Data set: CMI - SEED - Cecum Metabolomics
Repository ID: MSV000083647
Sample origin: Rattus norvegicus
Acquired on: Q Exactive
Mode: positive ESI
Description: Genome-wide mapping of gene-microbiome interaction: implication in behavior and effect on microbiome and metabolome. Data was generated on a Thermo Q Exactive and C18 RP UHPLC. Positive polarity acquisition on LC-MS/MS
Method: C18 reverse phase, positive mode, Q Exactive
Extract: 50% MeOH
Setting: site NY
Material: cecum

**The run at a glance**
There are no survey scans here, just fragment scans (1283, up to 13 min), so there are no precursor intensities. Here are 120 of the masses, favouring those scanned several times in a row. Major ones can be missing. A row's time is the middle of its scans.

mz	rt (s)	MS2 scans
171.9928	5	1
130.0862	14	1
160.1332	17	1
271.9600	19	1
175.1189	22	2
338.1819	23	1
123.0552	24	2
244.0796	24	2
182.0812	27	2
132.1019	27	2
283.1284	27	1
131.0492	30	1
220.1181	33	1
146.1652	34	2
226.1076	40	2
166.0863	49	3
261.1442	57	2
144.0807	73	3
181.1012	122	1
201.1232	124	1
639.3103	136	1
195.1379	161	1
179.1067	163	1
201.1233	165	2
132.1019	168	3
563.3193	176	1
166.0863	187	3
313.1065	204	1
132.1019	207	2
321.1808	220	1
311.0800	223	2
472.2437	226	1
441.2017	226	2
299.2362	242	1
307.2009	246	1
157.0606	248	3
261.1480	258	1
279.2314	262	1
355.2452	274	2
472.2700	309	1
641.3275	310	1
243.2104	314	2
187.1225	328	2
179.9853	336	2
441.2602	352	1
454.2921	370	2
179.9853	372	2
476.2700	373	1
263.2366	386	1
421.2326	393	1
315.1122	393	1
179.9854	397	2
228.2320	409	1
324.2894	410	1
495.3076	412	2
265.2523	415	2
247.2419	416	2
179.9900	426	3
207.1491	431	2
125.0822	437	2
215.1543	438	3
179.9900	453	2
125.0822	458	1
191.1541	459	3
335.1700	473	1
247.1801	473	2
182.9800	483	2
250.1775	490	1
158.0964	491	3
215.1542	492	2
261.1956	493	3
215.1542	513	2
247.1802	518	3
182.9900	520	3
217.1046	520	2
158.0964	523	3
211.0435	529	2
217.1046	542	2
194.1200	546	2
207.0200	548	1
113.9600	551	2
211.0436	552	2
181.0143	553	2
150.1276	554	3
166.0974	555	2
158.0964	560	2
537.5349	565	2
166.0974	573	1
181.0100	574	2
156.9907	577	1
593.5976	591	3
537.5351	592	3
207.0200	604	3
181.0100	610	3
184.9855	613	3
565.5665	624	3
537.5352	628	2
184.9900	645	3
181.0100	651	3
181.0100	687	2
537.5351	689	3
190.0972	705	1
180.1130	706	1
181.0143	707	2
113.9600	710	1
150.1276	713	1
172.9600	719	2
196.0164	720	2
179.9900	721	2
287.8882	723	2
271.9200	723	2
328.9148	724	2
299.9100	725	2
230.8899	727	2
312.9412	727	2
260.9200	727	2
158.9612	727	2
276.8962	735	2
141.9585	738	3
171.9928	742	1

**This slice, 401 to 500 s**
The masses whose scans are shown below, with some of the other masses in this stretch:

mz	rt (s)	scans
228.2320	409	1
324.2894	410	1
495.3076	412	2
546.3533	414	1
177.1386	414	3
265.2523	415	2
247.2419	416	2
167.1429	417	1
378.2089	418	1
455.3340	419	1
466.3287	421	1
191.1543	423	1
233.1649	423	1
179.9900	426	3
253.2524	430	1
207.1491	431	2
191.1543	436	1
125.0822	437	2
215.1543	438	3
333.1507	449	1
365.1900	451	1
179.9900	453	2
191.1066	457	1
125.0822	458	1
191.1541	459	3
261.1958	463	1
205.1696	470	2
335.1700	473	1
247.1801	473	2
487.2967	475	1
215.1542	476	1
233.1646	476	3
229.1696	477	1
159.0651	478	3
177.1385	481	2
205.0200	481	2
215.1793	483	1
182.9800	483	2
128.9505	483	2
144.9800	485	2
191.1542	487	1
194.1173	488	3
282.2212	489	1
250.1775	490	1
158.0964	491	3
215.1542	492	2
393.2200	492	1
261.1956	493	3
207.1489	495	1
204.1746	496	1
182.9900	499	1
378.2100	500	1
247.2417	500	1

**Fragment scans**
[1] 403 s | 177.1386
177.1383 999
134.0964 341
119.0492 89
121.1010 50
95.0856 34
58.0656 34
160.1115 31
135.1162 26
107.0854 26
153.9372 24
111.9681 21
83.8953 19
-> Ion C11H17N2+, likely [M+H]+ of C11H16N2; structure open. (p = 0.87).
Chance of each structure for C11H16N2 [M+H]+:
  1-(3-Methylphenyl)piperazine, Cc1cccc(N2CCNCC2)c1 0.20
  1-(4-methylphenyl)piperazine, Cc1ccc(N2CCNCC2)cc1 0.05
  Ortho-Methylphenylpiperazine, Cc1ccccc1N1CCNCC1 0.03
  1-methyl-3-phenylpiperazine, CN1CCNC(c2ccccc2)C1 0.03
  other 0.69
Peak formulas, by exact mass:
  58.0656 C3H8N+
  95.0856 C7H11+
  107.0854 C8H11+
  121.1010 C9H13+
  134.0964 C9H12N+
  135.1162 C10H15+
  160.1115 C11H14N+
  177.1383 precursor

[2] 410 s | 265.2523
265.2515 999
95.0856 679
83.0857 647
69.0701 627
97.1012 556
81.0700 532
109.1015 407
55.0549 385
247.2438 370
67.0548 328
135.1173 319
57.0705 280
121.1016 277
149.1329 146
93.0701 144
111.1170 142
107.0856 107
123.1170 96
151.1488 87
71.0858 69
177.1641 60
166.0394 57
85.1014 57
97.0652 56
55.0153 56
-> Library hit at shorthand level: FA 18:1 | C18H34O2 | [M+H-H2O]+. Belongs to fatty acid.
Peak formulas, by exact mass:
  55.0549 C4H7+
  57.0705 C4H9+
  67.0548 C5H7+
  69.0701 C5H9+
  71.0858 C5H11+
  81.0700 C6H9+
  83.0857 C6H11+
  85.1014 C6H13+
  93.0701 C7H9+
  95.0856 C7H11+
  97.0652 C6H9O+
  97.1012 C7H13+
  107.0856 C8H11+
  109.1015 C8H13+
  111.1170 C8H15+
  121.1016 C9H13+
  123.1170 C9H15+
  135.1173 C10H15+
  149.1329 C11H17+
  151.1488 C11H19+
  177.1641 C13H21+
  265.2515 precursor

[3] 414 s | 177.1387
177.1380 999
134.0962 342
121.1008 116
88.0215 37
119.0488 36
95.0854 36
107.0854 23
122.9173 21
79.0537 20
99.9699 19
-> Ion formula C11H17N2+; adduct and structure open. (p = 1.00).
Chance of each structure for C11H16N2 [M+H]+:
  1-methyl-3-phenylpiperazine, CN1CCNC(c2ccccc2)C1 0.15
  1-(3-Methylphenyl)piperazine, Cc1cccc(N2CCNCC2)c1 0.10
  1-(4-methylphenyl)piperazine, Cc1ccc(N2CCNCC2)cc1 0.03
  other 0.72
Peak formulas, by exact mass:
  79.0537 C6H7+
  95.0854 C7H11+
  107.0854 C8H11+
  121.1008 C9H13+
  134.0962 C9H12N+
  177.1380 precursor

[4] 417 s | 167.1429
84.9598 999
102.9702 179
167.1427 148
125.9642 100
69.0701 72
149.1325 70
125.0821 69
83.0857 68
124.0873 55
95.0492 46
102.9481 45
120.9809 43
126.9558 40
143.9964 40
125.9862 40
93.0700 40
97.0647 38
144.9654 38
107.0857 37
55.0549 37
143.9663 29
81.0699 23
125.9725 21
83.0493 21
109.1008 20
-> Tentative composition C11H19O+. Some main peaks are unassigned, so the spectrum may be mixed.

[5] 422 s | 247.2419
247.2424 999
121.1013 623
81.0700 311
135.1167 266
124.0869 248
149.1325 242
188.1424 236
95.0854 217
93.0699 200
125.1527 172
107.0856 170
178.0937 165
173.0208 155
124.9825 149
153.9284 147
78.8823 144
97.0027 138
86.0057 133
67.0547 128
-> Appears at about the same time as scan 2, and together they fit one molecule, C18H34O2, as [M+H-H2O]+ there and [M+H-2H2O]+ here. The ion is then C18H31+.
Peak formulas, by exact mass:
  67.0547 C5H7+
  81.0700 C6H9+
  93.0699 C7H9+
  95.0854 C7H11+
  107.0856 C8H11+
  121.1013 C9H13+
  135.1167 C10H15+
  149.1325 C11H17+
  247.2424 precursor

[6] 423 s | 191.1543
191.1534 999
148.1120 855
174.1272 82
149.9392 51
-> Ion C12H19N2+, likely [M+H]+ of C12H18N2; structure open. (p = 0.92).
Chance of each structure for C12H18N2 [M+H]+:
  1-(2,3-dimethylphenyl)piperazine, Cc1cccc(N2CCNCC2)c1C 0.07
  1-(3,4-dimethylphenyl)piperazine, Cc1ccc(N2CCNCC2)cc1C 0.06
  1-(3,5-dimethylphenyl)piperazine, Cc1cc(C)cc(N2CCNCC2)c1 0.06
  other 0.81
Peak formulas, by exact mass:
  148.1120 C10H14N+
  174.1272 C12H16N+
  191.1534 precursor

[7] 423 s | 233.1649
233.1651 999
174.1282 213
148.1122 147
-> Ion C14H21N2O+, likely [M+H]+ of C14H20N2O; structure open. (p = 0.90).
Peak formulas, by exact mass:
  148.1122 C10H14N+
  174.1282 C12H16N+
  233.1651 precursor

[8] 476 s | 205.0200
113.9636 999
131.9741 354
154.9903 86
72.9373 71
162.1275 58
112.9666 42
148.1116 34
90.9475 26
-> Reads as inorganic or metal-containing ion. (p = 0.80)

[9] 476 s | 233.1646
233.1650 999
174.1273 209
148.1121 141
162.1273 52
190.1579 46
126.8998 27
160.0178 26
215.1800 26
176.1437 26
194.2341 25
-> Ion C14H21N2O+, likely [M+H]+ of C14H20N2O; structure open. (p = 0.79).
Peak formulas, by exact mass:
  148.1121 C10H14N+
  162.1273 C11H16N+
  174.1273 C12H16N+
  176.1437 C12H18N+
  233.1650 precursor

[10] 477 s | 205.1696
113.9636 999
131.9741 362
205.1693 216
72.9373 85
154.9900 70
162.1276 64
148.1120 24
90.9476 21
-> Tentative composition C13H21N2+. This spectrum alone may not be enough to confirm it. Some main peaks are unassigned, so the spectrum may be mixed.

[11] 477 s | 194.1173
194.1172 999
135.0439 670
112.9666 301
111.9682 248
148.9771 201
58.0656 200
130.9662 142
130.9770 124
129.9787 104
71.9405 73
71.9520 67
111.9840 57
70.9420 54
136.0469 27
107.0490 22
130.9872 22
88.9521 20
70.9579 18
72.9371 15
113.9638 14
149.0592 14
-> Ion C11H16NO2+, likely [M]+ of C11H16NO2; structure open.

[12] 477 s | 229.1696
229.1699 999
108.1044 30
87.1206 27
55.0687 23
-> Tentative composition C15H21N2+. This scan alone may not settle the call.

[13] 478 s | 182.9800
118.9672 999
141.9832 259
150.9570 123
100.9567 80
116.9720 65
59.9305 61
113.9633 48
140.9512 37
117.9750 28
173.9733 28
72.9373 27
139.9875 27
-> Reads as inorganic or metal-containing ion. (p = 0.80)

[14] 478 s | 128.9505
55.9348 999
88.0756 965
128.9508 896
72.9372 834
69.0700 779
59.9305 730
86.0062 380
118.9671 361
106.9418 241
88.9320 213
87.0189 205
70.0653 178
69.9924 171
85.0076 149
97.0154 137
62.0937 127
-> Probably not a sample metabolite as such: iron adduct ion, FeC2H3NO2+. This scan alone may not settle the call. (p = 0.95)

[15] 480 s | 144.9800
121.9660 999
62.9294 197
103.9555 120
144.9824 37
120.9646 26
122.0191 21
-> Reads as inorganic or metal-containing ion. This scan alone may not settle the call. (p = 0.78)

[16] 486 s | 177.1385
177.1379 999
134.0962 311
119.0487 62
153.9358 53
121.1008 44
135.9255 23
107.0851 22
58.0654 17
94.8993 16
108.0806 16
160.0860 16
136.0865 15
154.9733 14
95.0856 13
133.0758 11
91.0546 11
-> Ion C11H17N2+, likely [M+H]+ of C11H16N2; structure open. (p = 0.86).
Chance of each structure for C11H16N2 [M+H]+:
  1-(3-Methylphenyl)piperazine, Cc1cccc(N2CCNCC2)c1 0.20
  1-(4-methylphenyl)piperazine, Cc1ccc(N2CCNCC2)cc1 0.05
  Ortho-Methylphenylpiperazine, Cc1ccccc1N1CCNCC1 0.03
  1-methyl-3-phenylpiperazine, CN1CCNC(c2ccccc2)C1 0.03
  other 0.69
Peak formulas, by exact mass:
  58.0654 C3H8N+
  95.0856 C7H11+
  107.0851 C8H11+
  108.0806 C7H10N+
  121.1008 C9H13+
  134.0962 C9H12N+
  177.1379 precursor

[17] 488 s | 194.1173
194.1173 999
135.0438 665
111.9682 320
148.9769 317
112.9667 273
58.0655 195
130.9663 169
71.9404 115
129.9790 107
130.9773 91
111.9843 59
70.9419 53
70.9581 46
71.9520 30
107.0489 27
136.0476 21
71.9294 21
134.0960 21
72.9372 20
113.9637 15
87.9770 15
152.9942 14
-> Ion C11H16NO2+, likely [M]+ of C11H16NO2; structure open.

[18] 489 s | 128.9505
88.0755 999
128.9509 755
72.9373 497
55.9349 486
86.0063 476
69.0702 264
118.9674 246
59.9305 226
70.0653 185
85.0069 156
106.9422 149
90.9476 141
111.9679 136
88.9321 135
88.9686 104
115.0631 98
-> Probably not a sample metabolite as such: iron adduct ion, FeC2H3NO2+. This scan alone may not settle the call. (p = 0.95)

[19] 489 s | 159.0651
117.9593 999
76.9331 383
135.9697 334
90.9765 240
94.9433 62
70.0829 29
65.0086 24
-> Reads as inorganic or metal-containing ion. (p = 0.80)

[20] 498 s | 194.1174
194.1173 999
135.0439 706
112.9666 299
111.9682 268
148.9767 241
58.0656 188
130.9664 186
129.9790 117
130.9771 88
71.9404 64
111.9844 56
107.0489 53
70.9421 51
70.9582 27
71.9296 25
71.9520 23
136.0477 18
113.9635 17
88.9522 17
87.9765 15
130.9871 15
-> Ion C11H16NO2+, likely [M]+ of C11H16NO2; structure open.

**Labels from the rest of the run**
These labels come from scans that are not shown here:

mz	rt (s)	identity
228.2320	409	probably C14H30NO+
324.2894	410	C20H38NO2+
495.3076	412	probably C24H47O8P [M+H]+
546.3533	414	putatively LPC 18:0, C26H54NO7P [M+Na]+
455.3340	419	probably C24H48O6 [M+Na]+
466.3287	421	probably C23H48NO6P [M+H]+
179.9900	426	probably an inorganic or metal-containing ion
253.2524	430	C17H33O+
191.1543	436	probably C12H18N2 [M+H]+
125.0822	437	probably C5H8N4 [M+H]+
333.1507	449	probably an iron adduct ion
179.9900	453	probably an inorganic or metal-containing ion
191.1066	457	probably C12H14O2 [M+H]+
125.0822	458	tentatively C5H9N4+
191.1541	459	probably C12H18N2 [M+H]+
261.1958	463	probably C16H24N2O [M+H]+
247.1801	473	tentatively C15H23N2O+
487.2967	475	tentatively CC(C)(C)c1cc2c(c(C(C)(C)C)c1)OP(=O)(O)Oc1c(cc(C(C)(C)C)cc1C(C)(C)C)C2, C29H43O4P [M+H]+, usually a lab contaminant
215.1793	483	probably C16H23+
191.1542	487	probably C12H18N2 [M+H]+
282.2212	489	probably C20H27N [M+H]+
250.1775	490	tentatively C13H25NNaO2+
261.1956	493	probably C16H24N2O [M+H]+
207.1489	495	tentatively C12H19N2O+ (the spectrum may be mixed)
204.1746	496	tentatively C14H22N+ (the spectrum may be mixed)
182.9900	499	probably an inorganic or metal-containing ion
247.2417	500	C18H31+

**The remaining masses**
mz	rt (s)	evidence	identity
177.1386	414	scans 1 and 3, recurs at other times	probably C11H16N2 [M+H]+ (perhaps background, or a peak's tail)
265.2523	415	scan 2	putatively FA 18:1, C18H34O2 [M+H-H2O]+
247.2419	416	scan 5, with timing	probably [M+H-2H2O]+ of the molecule that gives 265.2523 (putatively FA 18:1)
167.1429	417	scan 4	tentatively C11H19O+ (the spectrum may be mixed)
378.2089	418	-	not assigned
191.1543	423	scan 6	probably C12H18N2 [M+H]+
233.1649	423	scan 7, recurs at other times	probably C14H20N2O [M+H]+ (perhaps background, or a peak's tail)
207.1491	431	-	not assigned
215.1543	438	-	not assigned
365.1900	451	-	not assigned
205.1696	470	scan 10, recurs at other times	tentatively C13H21N2+ (the spectrum may be mixed) (perhaps background, or a peak's tail)
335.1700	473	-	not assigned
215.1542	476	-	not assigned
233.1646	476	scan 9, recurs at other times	probably C14H20N2O [M+H]+ (perhaps background, or a peak's tail)
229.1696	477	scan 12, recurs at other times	tentatively C15H21N2+ (perhaps background, or a peak's tail)
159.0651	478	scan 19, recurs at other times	probably an inorganic or metal-containing ion (perhaps background, or a peak's tail)
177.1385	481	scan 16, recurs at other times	probably C11H16N2 [M+H]+ (perhaps background, or a peak's tail)
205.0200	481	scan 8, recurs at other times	probably an inorganic or metal-containing ion (perhaps background, or a peak's tail)
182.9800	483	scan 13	probably an inorganic or metal-containing ion
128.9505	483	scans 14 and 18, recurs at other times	probably an iron adduct ion (perhaps background, or a peak's tail)
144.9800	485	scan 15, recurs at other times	probably an inorganic or metal-containing ion (perhaps background, or a peak's tail)
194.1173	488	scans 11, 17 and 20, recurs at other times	probably C11H16NO2 [M]+ (perhaps background, or a peak's tail)
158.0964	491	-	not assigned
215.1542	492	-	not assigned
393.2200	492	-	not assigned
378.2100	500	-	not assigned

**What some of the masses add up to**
- At 415 s, 2 masses probably come from one molecule, putatively FA 18:1 (C18H34O2): 265.2523 [M+H-H2O]+ and 247.2419 [M+H-2H2O]+.